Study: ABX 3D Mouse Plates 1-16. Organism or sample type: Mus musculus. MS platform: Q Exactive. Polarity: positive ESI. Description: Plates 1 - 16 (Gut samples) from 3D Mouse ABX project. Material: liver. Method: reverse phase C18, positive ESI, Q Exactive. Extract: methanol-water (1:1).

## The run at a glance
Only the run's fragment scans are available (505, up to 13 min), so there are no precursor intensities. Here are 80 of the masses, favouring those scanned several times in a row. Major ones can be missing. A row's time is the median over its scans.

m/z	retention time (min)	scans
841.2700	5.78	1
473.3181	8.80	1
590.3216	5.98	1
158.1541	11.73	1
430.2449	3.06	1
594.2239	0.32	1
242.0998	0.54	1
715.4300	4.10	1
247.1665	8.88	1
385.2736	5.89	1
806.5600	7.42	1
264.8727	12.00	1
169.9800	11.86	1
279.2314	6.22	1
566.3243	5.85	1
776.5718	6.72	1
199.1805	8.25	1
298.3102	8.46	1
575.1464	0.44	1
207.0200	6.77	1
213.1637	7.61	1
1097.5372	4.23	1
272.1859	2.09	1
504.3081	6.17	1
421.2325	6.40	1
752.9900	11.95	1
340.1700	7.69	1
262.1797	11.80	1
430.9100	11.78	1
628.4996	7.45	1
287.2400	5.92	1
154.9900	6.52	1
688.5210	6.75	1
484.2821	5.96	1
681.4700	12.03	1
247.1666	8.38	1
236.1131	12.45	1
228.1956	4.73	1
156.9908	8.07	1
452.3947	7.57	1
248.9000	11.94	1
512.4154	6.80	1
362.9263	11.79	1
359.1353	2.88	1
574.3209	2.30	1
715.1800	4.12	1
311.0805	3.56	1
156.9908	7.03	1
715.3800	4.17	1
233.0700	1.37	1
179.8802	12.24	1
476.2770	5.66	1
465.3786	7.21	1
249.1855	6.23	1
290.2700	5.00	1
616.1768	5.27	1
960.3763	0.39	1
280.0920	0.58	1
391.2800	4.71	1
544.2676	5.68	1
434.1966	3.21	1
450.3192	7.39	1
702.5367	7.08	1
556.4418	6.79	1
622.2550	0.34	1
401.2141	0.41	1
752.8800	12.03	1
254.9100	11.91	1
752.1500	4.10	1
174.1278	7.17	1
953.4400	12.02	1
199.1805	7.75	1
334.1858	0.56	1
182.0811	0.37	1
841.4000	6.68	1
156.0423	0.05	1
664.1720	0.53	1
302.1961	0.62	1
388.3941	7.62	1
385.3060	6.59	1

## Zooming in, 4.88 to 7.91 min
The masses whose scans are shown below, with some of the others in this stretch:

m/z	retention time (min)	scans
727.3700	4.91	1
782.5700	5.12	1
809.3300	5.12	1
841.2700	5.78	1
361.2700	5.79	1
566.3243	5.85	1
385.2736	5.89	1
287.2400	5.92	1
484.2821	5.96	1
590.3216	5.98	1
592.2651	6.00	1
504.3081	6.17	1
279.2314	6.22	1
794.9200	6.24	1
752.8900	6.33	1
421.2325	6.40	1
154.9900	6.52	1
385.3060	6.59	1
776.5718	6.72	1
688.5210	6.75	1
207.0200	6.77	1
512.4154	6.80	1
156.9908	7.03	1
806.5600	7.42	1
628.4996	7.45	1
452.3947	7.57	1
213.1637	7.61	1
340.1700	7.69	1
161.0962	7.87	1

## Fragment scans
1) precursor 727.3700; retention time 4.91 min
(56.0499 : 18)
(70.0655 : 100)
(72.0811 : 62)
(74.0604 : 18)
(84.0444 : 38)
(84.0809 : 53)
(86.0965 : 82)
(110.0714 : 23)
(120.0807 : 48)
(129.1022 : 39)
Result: Small ions: 129.1022 C6H13N2O+, 120.0807 C8H10N+, 110.0714 C5H8N3+, 86.0965 C5H12N+, 84.0809 C5H10N+, 84.0444 C4H6NO+, 74.0604 C3H8NO+, 72.0811 C4H10N+, 70.0655 C4H8N+, 56.0499 C3H6N+. Commonly read as 120.0807 (phenylalanine immonium), 110.0714 (histidine immonium), 86.0965 (leucine or isoleucine immonium), though other structures fit. Candidate ion formulas, none certain: C42H55N4O3S2+, score 0.25. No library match.

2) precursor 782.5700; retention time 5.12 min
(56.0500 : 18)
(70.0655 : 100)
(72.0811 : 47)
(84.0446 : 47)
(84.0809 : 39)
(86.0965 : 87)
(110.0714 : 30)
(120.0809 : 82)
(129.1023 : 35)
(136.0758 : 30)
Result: Small ions: 136.0758 C8H10NO+, 129.1023 C6H13N2O+, 120.0809 C8H10N+, 110.0714 C5H8N3+, 86.0965 C5H12N+, 84.0809 C5H10N+, 84.0446 C4H6NO+, 72.0811 C4H10N+, 70.0655 C4H8N+, 56.0500 C3H6N+. Commonly read as 136.0758 (tyrosine immonium), 120.0809 (phenylalanine immonium), 110.0714 (histidine immonium), though other structures fit. No confident formula. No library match.

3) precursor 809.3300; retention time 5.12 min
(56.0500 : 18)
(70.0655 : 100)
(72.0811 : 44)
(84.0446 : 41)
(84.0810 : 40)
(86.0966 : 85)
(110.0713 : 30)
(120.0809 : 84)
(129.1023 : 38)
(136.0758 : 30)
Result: Small ions: 136.0758 C8H10NO+, 129.1023 C6H13N2O+, 120.0809 C8H10N+, 110.0713 C5H8N3+, 86.0966 C5H12N+, 84.0810 C5H10N+, 84.0446 C4H6NO+, 72.0811 C4H10N+, 70.0655 C4H8N+, 56.0500 C3H6N+. Commonly read as 136.0758 (tyrosine immonium), 120.0809 (phenylalanine immonium), 110.0713 (histidine immonium), though other structures fit. No confident formula. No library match.

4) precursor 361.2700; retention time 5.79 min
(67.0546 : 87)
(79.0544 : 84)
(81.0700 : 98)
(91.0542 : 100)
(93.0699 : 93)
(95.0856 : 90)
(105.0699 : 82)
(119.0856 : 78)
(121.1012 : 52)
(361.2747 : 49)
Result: Ion C21H38NaO3+; neutral C21H38O3, RDBE 3; structure open.
Peak assignments:
  m/z 361.2747 C21H38NaO3+ (precursor)
  m/z 121.1012 C9H13+
  m/z 119.0856 C9H11+
  m/z 105.0699 C8H9+
  m/z 95.0856 C7H11+
  m/z 93.0699 C7H9+
  m/z 91.0542 C7H7+
  m/z 81.0700 C6H9+
  m/z 79.0544 C6H7+
  m/z 67.0546 C5H7+

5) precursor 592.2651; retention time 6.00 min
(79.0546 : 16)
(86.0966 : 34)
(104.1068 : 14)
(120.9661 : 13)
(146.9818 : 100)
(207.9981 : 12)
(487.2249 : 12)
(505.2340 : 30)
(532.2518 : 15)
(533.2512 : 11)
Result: Tentatively the lipid LPS 22:6 (C28H44NO9P, [M+Na]+).
Peak assignments:
  m/z 533.2512 C26H41NNaO7P+•
  m/z 487.2249 C27H36O6P+
  m/z 207.9981 C3H8NNaO6P+
  m/z 146.9818 C2H5NaO4P+
  m/z 104.1068 C5H14NO+
  m/z 86.0966 C5H12N+
  m/z 79.0546 C6H7+

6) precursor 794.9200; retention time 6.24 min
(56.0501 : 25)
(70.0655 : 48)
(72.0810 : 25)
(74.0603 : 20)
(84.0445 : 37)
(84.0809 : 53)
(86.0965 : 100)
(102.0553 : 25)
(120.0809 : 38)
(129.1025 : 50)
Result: Small ions: 129.1025 C6H13N2O+, 120.0809 C8H10N+, 102.0553 C4H8NO2+, 86.0965 C5H12N+, 84.0809 C5H10N+, 84.0445 C4H6NO+, 74.0603 C3H8NO+, 72.0810 C4H10N+, 70.0655 C4H8N+, 56.0501 C3H6N+. Commonly read as 120.0809 (phenylalanine immonium), 86.0965 (leucine or isoleucine immonium), 84.0809 (lysine or pipecolate immonium), though other structures fit. No confident formula. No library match.

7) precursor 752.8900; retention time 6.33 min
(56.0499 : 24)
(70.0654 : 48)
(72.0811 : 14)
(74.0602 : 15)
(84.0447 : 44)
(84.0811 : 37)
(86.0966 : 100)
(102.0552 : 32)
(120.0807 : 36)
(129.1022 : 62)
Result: Small ions: 129.1022 C6H13N2O+, 120.0807 C8H10N+, 102.0552 C4H8NO2+, 86.0966 C5H12N+, 84.0811 C5H10N+, 84.0447 C4H6NO+, 74.0602 C3H8NO+, 72.0811 C4H10N+, 70.0654 C4H8N+, 56.0499 C3H6N+. Commonly read as 120.0807 (phenylalanine immonium), 86.0966 (leucine or isoleucine immonium), 84.0811 (lysine or pipecolate immonium), though other structures fit. No confident formula. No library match.

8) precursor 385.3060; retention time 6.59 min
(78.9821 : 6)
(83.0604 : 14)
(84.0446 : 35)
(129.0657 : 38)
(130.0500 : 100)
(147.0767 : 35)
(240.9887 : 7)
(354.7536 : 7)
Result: C21H40N2O4, seen as [M+H]+. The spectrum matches Gln-C16:0, CCCCCCCCCCCCCCCC(=O)NC(CCC(N)=O)C(=O)O (MSI level 2). Branching and double-bond position are not determined by this spectrum.
Peak assignments:
  m/z 147.0767 C5H11N2O3+
  m/z 130.0500 C5H8NO3+
  m/z 129.0657 C5H9N2O2+
  m/z 84.0446 C4H6NO+
  m/z 83.0604 C4H7N2+

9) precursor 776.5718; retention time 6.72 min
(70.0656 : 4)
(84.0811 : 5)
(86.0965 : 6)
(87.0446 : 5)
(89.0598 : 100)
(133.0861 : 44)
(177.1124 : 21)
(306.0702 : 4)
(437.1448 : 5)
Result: Tentative composition C38H82NO14+.
Candidates for C38H78O14 [M+NH4]+, with the chance of each:
  CCCCCCCCCCCCOCCOCCOCCOCCOCCOCCOCCOCCOCCOCCOCCOCCOCCO 46%
  something else 54%
Peak assignments:
  m/z 177.1124 C8H17O4+
  m/z 133.0861 C6H13O3+
  m/z 89.0598 C4H9O2+
  m/z 87.0446 C4H7O2+

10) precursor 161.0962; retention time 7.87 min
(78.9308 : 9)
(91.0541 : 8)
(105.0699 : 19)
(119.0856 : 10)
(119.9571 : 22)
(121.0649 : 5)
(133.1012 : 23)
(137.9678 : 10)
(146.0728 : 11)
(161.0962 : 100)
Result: Composition C11H13O+; not identified further.
Peak assignments:
  m/z 161.0962 C11H13O+ (precursor)
  m/z 146.0728 C10H10O+•
  m/z 133.1012 C10H13+ loss of CO
  m/z 121.0649 C8H9O+ loss of C3H4
  m/z 119.0856 C9H11+ loss of C2H2O
  m/z 105.0699 C8H9+ loss of C3H4O
  m/z 91.0541 C7H7+ loss of C4H6O

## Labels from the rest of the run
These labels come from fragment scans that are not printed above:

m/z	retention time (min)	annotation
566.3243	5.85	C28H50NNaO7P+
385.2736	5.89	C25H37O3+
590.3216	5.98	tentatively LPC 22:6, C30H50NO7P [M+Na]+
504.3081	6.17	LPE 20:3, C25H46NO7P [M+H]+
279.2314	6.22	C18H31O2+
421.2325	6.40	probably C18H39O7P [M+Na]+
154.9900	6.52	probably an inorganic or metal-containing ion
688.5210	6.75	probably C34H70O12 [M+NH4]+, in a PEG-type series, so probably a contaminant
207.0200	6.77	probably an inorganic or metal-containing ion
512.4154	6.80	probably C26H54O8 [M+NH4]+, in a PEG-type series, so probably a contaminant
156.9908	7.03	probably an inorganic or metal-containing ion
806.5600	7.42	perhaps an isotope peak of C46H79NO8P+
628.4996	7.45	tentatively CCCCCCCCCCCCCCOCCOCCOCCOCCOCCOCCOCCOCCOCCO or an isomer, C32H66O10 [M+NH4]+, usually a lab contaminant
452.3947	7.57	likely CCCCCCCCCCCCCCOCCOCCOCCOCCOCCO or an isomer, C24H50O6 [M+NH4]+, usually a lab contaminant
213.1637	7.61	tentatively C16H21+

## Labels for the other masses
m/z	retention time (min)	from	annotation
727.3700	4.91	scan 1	unassigned
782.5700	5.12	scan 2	unassigned
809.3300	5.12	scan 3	unassigned
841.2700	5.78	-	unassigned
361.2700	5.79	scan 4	C21H38NaO3+
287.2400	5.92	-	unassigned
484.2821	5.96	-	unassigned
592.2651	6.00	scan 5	tentatively LPS 22:6, C28H44NO9P [M+Na]+
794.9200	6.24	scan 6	unassigned
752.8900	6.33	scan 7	unassigned
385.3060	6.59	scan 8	putatively Gln-C16:0 or an isomer, C21H40N2O4 [M+H]+
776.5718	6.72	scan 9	tentatively C38H82NO14+, in a PEG-type series, so probably a contaminant
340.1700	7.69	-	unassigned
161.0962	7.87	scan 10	C11H13O+